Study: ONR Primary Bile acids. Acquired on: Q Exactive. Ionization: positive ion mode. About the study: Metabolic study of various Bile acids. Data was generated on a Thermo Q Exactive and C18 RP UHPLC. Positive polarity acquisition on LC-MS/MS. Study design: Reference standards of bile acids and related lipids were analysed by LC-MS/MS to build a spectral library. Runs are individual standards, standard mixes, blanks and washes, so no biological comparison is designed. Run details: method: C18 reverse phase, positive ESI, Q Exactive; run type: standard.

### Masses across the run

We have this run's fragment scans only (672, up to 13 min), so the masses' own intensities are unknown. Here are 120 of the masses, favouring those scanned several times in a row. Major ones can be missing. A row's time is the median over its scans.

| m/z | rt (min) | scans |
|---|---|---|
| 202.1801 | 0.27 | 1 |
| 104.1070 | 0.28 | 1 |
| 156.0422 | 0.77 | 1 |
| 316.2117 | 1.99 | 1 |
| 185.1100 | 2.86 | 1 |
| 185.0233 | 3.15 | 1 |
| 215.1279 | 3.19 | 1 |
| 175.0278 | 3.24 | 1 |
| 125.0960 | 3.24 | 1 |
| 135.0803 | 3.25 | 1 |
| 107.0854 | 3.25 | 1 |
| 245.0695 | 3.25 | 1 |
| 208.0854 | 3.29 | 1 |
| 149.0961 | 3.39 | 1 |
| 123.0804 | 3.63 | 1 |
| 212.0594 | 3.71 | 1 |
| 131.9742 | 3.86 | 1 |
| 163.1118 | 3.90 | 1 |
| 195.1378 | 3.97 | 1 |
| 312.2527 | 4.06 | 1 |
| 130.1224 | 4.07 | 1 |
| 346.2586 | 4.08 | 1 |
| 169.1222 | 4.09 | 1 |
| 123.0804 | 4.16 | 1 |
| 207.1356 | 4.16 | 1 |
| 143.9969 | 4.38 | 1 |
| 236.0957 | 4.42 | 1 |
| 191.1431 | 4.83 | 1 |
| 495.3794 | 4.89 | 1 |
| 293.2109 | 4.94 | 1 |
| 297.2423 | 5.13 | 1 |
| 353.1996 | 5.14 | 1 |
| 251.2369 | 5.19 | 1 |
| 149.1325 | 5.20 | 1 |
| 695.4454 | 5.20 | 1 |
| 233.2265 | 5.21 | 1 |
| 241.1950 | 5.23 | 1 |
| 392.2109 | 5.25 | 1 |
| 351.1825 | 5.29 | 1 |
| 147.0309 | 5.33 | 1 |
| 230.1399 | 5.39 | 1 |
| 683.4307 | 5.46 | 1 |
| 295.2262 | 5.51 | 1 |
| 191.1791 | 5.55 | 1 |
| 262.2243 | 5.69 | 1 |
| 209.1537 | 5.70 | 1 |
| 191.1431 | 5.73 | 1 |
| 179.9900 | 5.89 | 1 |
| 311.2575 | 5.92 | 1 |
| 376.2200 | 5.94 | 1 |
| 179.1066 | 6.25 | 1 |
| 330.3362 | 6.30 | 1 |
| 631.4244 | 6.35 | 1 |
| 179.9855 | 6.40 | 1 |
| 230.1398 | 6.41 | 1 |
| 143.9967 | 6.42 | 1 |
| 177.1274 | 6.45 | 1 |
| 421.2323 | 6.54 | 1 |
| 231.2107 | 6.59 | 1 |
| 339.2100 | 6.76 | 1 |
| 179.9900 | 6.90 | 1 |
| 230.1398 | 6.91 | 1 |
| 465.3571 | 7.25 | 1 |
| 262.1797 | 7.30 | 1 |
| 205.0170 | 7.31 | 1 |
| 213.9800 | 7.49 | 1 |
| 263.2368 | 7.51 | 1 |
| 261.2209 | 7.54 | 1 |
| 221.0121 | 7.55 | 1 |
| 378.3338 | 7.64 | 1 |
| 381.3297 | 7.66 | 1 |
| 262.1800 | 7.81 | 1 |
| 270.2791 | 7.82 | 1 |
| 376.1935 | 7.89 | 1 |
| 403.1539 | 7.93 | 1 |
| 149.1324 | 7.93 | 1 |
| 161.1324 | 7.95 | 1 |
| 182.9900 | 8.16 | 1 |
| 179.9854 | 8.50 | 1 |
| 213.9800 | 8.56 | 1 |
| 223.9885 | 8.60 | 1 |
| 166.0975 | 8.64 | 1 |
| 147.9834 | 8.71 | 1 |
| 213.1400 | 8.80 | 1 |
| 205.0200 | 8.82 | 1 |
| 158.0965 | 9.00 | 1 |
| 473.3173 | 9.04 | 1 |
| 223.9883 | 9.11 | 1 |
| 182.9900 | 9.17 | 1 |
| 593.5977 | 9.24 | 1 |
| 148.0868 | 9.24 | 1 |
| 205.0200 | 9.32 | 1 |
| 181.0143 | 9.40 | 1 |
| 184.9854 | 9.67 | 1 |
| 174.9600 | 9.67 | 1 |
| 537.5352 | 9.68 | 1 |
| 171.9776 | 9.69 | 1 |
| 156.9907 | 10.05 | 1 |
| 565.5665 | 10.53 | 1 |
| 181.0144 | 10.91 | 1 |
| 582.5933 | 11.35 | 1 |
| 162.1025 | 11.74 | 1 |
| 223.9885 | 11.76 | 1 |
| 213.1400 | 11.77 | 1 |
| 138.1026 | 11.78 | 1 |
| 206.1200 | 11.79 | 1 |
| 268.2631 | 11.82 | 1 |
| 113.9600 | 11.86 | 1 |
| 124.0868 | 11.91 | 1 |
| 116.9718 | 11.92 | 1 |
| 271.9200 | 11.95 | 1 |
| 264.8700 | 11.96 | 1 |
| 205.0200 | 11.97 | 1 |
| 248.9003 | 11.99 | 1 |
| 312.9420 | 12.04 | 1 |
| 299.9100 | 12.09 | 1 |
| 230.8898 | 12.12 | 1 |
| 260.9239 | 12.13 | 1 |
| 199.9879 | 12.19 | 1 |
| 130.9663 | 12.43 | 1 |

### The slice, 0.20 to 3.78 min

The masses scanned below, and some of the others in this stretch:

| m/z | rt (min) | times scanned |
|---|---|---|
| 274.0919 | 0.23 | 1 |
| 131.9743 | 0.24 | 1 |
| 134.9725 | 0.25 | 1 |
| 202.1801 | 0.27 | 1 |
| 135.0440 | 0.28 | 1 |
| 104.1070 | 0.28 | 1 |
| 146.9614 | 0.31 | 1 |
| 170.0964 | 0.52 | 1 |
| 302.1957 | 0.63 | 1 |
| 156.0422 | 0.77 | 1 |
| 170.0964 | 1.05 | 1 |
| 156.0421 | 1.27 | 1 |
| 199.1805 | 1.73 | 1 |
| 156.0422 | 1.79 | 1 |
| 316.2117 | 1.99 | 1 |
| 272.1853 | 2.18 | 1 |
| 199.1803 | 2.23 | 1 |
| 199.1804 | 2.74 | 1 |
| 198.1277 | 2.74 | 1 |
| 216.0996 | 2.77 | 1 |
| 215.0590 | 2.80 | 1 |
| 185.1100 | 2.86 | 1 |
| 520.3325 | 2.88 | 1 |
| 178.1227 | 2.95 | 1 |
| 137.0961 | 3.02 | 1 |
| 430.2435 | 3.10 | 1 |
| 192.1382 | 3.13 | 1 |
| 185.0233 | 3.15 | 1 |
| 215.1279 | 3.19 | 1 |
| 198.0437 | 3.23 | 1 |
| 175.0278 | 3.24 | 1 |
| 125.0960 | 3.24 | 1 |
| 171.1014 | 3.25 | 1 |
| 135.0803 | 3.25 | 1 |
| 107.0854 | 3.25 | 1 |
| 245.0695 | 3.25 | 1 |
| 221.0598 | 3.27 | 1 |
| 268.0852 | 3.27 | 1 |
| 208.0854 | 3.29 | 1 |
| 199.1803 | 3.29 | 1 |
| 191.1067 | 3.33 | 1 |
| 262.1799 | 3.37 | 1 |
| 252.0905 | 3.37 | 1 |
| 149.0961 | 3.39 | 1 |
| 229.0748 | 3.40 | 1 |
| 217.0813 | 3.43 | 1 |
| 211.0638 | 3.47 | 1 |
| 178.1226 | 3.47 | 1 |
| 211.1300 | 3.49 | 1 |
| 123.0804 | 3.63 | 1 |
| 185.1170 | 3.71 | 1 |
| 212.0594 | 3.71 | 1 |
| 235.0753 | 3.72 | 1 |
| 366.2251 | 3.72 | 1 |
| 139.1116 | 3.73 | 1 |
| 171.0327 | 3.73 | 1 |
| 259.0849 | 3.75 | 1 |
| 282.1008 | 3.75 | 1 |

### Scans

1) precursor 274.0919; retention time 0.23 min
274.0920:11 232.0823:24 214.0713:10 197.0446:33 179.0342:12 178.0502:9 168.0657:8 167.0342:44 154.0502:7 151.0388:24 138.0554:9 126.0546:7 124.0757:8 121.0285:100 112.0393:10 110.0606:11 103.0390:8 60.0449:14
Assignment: The ion is C11H16NO7+. Confidence 1.00.
Annotated peaks: 60.0449 = C2H6NO+ | 103.0390 = C4H7O3+ | 110.0606 = C6H8NO+ | 112.0393 = C5H6NO2+ | 121.0285 = C7H5O2+ | 124.0757 = C7H10NO+ | 126.0546 = C6H8NO2+ | 138.0554 = C7H8NO2+ | 151.0388 = C8H7O3+ | 154.0502 = C7H8NO3+ | 167.0342 = C8H7O4+ | 168.0657 = C8H10NO3+ | 178.0502 = C9H8NO3+ | 179.0342 = C9H7O4+ | 197.0446 = C9H9O5+ loss of C2H7NO2 | 214.0713 = C9H12NO5+ loss of C2H4O2 | 232.0823 = C9H14NO6+ loss of C2H2O | 274.0920 = C11H16NO7+ (precursor)

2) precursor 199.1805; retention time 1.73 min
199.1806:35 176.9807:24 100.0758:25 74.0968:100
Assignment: Likely formula C11H22N2O ([M+H]+, ion C11H23N2O+). Confidence 0.96. Class: Organic carbonic acids and derivatives.
Annotated peaks: 74.0968 = C4H12N+ | 100.0758 = C5H10NO+ loss of C6H13N | 199.1806 = C11H23N2O+ (precursor)
Ranked candidates for C11H22N2O [M+H]+: 21% 3-cyclohexyl-1,1-diethylurea, CCN(CC)C(=O)NC1CCCCC1 | 79% not listed

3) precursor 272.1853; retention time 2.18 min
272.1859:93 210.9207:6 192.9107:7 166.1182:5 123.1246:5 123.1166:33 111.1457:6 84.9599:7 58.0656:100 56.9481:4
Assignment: Likely formula C14H25NO4 ([M+H]+, ion C14H26NO4+). Confidence 0.95.
Annotated peaks: 58.0656 = C3H8N+ | 123.1166 = C9H15+ | 272.1859 = C14H26NO4+ (precursor)

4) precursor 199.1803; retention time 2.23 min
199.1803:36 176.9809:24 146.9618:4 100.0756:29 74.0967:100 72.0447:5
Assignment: Likely formula C11H22N2O ([M+H]+, ion C11H23N2O+). Confidence 0.93. Class: Organic carbonic acids and derivatives.
Annotated peaks: 72.0447 = C3H6NO+ | 74.0967 = C4H12N+ | 100.0756 = C5H10NO+ loss of C6H13N | 199.1803 = C11H23N2O+ (precursor)
Ranked candidates for C11H22N2O [M+H]+: 20% 3-cyclohexyl-1,1-diethylurea, CCN(CC)C(=O)NC1CCCCC1 | 80% not listed

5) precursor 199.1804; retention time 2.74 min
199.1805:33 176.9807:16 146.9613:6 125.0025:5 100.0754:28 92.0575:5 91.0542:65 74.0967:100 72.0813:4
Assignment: Likely formula C11H22N2O ([M+H]+, ion C11H23N2O+). Confidence 0.92. Class: Organic carbonic acids and derivatives.
Annotated peaks: 72.0813 = C4H10N+ | 74.0967 = C4H12N+ | 91.0542 = C7H7+ | 100.0754 = C5H10NO+ loss of C6H13N | 199.1805 = C11H23N2O+ (precursor)
Ranked candidates for C11H22N2O [M+H]+: 20% 3-cyclohexyl-1,1-diethylurea, CCN(CC)C(=O)NC1CCCCC1 | 80% not listed

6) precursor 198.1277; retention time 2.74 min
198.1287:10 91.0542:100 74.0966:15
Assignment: The ion is C14H16N+. Confidence 1.00. Class: Benzene and substituted derivatives.
Annotated peaks: 91.0542 = C7H7+ | 198.1287 = C14H16N+ (precursor)

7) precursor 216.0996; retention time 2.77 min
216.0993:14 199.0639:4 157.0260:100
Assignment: The ion is C11H15NNaO2+. Another ion of the same compound would help confirm this. Confidence 0.98.
Annotated peaks: 157.0260 = C8H6NaO2+ loss of C3H9N | 216.0993 = C11H15NNaO2+ (precursor)

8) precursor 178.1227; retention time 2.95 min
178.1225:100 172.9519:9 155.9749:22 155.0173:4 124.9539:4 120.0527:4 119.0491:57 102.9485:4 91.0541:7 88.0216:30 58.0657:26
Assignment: The ion is C11H16NO+. Confidence 1.00.
Annotated peaks: 58.0657 = C3H8N+ | 91.0541 = C7H7+ loss of C4H9NO | 119.0491 = C8H7O+ loss of C3H9N | 178.1225 = C11H16NO+ (precursor)
Ranked candidates for C11H16NO [M]+: 23% trimethyl(phenacyl)azanium, C[N+](C)(C)CC(=O)c1ccccc1 | 18% (3-formylphenyl)methyl-trimethylazanium, C[N+](C)(C)Cc1cccc(C=O)c1 | 17% (2-formylphenyl)methyl-trimethylazanium, C[N+](C)(C)Cc1ccccc1C=O | 4% (4-formylphenyl)methyl-trimethylazanium, C[N+](C)(C)Cc1ccc(C=O)cc1 | 38% not listed

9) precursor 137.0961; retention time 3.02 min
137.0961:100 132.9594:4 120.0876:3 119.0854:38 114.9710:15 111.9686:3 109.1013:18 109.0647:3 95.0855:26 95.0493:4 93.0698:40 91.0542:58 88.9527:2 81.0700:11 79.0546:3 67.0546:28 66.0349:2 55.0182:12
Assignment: The ion is C9H13O+. Confidence 1.00.
Annotated peaks: 55.0182 = C3H3O+ loss of C6H10 | 67.0546 = C5H7+ loss of C4H6O | 79.0546 = C6H7+ loss of C3H6O | 81.0700 = C6H9+ loss of C3H4O | 91.0542 = C7H7+ loss of C2H6O | 93.0698 = C7H9+ loss of C2H4O | 95.0493 = C6H7O+ loss of C3H6 | 95.0855 = C7H11+ loss of C2H2O | 109.0647 = C7H9O+ loss of C2H4 | 109.1013 = C8H13+ loss of CO | 119.0854 = C9H11+ loss of H2O | 137.0961 = C9H13O+ (precursor)

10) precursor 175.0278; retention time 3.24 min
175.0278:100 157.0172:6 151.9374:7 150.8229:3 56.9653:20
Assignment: Reads as inorganic or metal-containing ion. Confidence 0.65.

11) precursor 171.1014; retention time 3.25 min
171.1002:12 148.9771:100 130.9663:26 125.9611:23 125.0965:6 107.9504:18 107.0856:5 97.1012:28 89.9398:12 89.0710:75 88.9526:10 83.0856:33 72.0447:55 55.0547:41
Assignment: The ion is C9H15O3+. Much of the strong signal is not assigned to this ion.

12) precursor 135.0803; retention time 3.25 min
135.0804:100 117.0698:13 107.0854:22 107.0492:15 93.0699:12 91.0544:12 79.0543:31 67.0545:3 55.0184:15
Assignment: The ion is C9H11O+. Confidence 1.00.
Annotated peaks: 55.0184 = C3H3O+ loss of C6H8 | 67.0545 = C5H7+ loss of C4H4O | 79.0543 = C6H7+ loss of C3H4O | 91.0544 = C7H7+ loss of C2H4O | 93.0699 = C7H9+ loss of C2H2O | 107.0492 = C7H7O+ loss of C2H4 | 107.0854 = C8H11+ loss of CO | 117.0698 = C9H9+ loss of H2O | 135.0804 = C9H11O+ (precursor)
Ranked candidates for C9H12O2 [M+H-H2O]+: 5% 3a-hydroxy-5,6,7,7a-tetrahydro-4H-inden-1-one, O=C1C=CC2(O)CCCCC12 | 3% 7-hydroxy-3a,4,5,6,7,7a-hexahydroinden-1-one, O=C1C=CC2CCCC(O)C12 | 3% 3-(cyclohexen-1-yl)prop-2-enoic acid, O=C(O)C=CC1=CCCCC1 | 89% not listed

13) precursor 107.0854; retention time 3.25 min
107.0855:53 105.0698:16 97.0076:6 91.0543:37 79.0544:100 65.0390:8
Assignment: The ion is C8H11+. Confidence 1.00.
Annotated peaks: 65.0390 = C5H5+ loss of C3H6 | 79.0544 = C6H7+ loss of C2H4 | 91.0543 = C7H7+ loss of CH4 | 107.0855 = C8H11+ (precursor)

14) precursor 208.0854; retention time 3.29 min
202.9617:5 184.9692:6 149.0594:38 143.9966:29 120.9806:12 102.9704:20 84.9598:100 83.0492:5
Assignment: Probably not a sample metabolite as such: calcium adduct ion, CaC6H18NO4+. Confidence 0.54.

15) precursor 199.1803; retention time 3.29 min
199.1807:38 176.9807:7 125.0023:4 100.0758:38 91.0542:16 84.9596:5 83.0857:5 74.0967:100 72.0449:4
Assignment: Likely formula C11H22N2O ([M+H]+, ion C11H23N2O+). Confidence 0.94. Class: Organic carbonic acids and derivatives.
Annotated peaks: 72.0449 = C3H6NO+ | 74.0967 = C4H12N+ | 83.0857 = C6H11+ | 91.0542 = C7H7+ | 100.0758 = C5H10NO+ loss of C6H13N | 199.1807 = C11H23N2O+ (precursor)
Ranked candidates for C11H22N2O [M+H]+: 21% 3-cyclohexyl-1,1-diethylurea, CCN(CC)C(=O)NC1CCCCC1 | 79% not listed

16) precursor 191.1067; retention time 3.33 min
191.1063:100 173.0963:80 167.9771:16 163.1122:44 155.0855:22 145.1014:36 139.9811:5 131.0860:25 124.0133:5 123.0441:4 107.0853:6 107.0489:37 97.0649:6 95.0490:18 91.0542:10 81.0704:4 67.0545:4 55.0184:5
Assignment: The ion is C12H15O2+. Confidence 1.00.
Annotated peaks: 55.0184 = C3H3O+ | 67.0545 = C5H7+ | 81.0704 = C6H9+ | 91.0542 = C7H7+ | 95.0490 = C6H7O+ loss of C6H8O | 97.0649 = C6H9O+ loss of C6H6O | 107.0489 = C7H7O+ loss of C5H8O | 107.0853 = C8H11+ loss of C4H4O2 | 123.0441 = C7H7O2+ loss of C5H8 | 131.0860 = C10H11+ loss of C2H4O2 | 145.1014 = C11H13+ loss of CH2O2 | 155.0855 = C12H11+ loss of 2 H2O | 163.1122 = C11H15O+ loss of CO | 173.0963 = C12H13O+ loss of H2O | 191.1063 = C12H15O2+ (precursor)

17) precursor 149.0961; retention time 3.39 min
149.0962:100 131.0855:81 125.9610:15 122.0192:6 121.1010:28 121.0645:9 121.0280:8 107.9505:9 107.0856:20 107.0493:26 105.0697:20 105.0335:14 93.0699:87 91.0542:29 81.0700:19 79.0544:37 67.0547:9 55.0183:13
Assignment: The ion is C10H13O+. Confidence 1.00.
Annotated peaks: 55.0183 = C3H3O+ loss of C7H10 | 67.0547 = C5H7+ loss of C5H6O | 79.0544 = C6H7+ loss of C4H6O | 81.0700 = C6H9+ loss of C4H4O | 91.0542 = C7H7+ loss of C3H6O | 93.0699 = C7H9+ loss of C3H4O | 105.0335 = C7H5O+ loss of C3H8 | 105.0697 = C8H9+ loss of C2H4O | 107.0493 = C7H7O+ loss of C3H6 | 107.0856 = C8H11+ loss of C2H2O | 121.0645 = C8H9O+ loss of C2H4 | 121.1010 = C9H13+ loss of CO | 131.0855 = C10H11+ loss of H2O | 149.0962 = C10H13O+ (precursor)

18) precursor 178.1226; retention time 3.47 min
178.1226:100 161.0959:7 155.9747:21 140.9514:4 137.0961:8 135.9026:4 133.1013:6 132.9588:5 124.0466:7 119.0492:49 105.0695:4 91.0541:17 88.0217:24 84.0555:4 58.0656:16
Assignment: The ion is C11H16NO+. Confidence 1.00.
Annotated peaks: 58.0656 = C3H8N+ | 91.0541 = C7H7+ loss of C4H9NO | 105.0695 = C8H9+ loss of C3H7NO | 119.0492 = C8H7O+ loss of C3H9N | 133.1013 = C10H13+ loss of CH3NO | 137.0961 = C9H13O+ loss of C2H3N | 161.0959 = C11H13O+ loss of NH3 | 178.1226 = C11H16NO+ (precursor)
Ranked candidates for C11H16NO [M]+: 23% trimethyl(phenacyl)azanium, C[N+](C)(C)CC(=O)c1ccccc1 | 18% (3-formylphenyl)methyl-trimethylazanium, C[N+](C)(C)Cc1cccc(C=O)c1 | 17% (2-formylphenyl)methyl-trimethylazanium, C[N+](C)(C)Cc1ccccc1C=O | 4% (4-formylphenyl)methyl-trimethylazanium, C[N+](C)(C)Cc1ccc(C=O)cc1 | 38% not listed

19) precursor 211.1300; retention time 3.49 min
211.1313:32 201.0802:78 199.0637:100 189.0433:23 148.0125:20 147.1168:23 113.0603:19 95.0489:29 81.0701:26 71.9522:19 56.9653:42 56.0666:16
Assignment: No confident match or formula.

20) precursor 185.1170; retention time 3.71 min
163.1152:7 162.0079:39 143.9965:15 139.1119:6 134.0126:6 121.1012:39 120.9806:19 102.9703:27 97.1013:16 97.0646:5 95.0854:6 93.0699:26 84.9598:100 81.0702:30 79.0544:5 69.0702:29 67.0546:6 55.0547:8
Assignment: Best ion formula, uncertain: C10H17O3+. The call may need more than this one scan. Much of the strong signal is not assigned to this ion.

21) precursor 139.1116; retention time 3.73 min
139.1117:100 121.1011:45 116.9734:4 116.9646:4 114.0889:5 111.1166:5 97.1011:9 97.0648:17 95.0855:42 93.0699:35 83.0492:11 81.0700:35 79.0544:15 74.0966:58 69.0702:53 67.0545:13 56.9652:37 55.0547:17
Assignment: The ion is C9H15O+. Confidence 1.00.
Annotated peaks: 55.0547 = C4H7+ loss of C5H8O | 67.0545 = C5H7+ loss of C4H8O | 69.0702 = C5H9+ loss of C4H6O | 79.0544 = C6H7+ loss of C3H8O | 81.0700 = C6H9+ loss of C3H6O | 83.0492 = C5H7O+ loss of C4H8 | 93.0699 = C7H9+ loss of C2H6O | 95.0855 = C7H11+ loss of C2H4O | 97.0648 = C6H9O+ loss of C3H6 | 97.1011 = C7H13+ loss of C2H2O | 111.1166 = C8H15+ loss of CO | 121.1011 = C9H13+ loss of H2O | 139.1117 = C9H15O+ (precursor)
Ranked candidates: 10% Trans,cis-2,6-Nonadienal, CCC=CCCC=CC=O as [M+H]+ | 5% 4-Hydroxynonenal, CCCCCC(O)C=CC=O as [M+H-H2O]+ | 3% 2-prop-2-enylcyclohexan-1-one, C=CCC1CCCCC1=O as [M+H]+ | 82% not listed

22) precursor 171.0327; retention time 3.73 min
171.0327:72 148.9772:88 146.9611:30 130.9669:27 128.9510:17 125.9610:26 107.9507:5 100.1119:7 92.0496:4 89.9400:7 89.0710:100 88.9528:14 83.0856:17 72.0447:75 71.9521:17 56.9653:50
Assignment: No annotation.

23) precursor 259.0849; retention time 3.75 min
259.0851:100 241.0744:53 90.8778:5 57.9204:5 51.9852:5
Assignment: Reads as metal adduct ion. This scan alone may not settle the call. Confidence 0.89.

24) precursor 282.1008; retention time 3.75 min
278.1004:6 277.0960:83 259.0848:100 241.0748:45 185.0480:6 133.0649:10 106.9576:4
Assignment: Reads as metal adduct ion. Confidence 0.75.

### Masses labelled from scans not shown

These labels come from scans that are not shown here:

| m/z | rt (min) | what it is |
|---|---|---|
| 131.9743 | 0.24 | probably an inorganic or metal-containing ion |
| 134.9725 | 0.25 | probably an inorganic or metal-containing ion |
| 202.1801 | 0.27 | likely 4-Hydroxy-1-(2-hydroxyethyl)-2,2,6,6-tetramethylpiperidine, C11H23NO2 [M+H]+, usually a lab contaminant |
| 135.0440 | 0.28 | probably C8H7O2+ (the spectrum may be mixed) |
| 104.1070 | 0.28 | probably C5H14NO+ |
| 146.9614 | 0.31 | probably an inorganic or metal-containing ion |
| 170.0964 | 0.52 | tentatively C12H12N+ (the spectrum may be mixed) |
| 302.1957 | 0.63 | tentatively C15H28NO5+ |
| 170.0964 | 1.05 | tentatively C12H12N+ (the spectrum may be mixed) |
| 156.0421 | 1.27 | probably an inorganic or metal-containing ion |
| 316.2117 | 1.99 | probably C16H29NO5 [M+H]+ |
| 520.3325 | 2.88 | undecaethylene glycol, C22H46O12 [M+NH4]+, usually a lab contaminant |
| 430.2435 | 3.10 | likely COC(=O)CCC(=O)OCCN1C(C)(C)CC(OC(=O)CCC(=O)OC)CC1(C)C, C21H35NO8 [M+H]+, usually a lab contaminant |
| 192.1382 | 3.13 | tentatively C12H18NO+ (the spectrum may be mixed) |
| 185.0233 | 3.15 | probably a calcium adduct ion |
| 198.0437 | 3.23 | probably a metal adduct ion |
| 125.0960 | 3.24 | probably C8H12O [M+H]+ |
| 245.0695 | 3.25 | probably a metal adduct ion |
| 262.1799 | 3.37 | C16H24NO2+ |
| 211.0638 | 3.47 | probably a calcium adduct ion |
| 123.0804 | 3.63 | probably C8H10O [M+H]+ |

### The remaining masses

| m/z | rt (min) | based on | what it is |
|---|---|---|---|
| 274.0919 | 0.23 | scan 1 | C11H16NO7+ |
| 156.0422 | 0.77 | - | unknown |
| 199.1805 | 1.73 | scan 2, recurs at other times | probably C11H22N2O [M+H]+ (perhaps background, or a peak's tail) |
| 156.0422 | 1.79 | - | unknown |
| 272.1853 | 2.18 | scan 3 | probably C14H25NO4 [M+H]+ |
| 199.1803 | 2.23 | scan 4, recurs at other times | probably C11H22N2O [M+H]+ (perhaps background, or a peak's tail) |
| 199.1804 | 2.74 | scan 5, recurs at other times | probably C11H22N2O [M+H]+ (perhaps background, or a peak's tail) |
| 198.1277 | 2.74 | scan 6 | C14H16N+ |
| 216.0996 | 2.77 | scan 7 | probably C11H15NNaO2+ |
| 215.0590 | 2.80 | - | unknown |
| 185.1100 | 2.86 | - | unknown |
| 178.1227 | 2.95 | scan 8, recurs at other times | C11H16NO+ (perhaps background, or a peak's tail) |
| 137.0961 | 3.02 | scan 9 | C9H13O+ |
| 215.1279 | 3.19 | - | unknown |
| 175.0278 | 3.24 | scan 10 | probably an inorganic or metal-containing ion |
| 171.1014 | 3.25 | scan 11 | probably C9H15O3+ (the spectrum may be mixed) |
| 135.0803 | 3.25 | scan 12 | C9H11O+ |
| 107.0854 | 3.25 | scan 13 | C8H11+ |
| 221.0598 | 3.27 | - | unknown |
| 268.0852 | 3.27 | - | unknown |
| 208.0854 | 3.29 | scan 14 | probably a calcium adduct ion |
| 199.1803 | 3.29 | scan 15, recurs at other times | probably C11H22N2O [M+H]+ (perhaps background, or a peak's tail) |
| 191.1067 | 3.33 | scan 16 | C12H15O2+ |
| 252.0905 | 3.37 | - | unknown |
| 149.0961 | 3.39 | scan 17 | C10H13O+ |
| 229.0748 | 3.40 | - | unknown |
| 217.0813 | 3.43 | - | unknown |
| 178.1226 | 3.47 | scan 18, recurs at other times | C11H16NO+ (perhaps background, or a peak's tail) |
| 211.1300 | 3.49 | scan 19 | unknown |
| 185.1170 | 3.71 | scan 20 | tentatively C10H17O3+ (the spectrum may be mixed) |
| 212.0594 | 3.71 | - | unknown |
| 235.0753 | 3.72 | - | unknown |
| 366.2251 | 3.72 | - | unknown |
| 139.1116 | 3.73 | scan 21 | C9H15O+ |
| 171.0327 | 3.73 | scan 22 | unknown |
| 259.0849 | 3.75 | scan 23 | probably a metal adduct ion |
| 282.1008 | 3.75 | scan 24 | probably a metal adduct ion |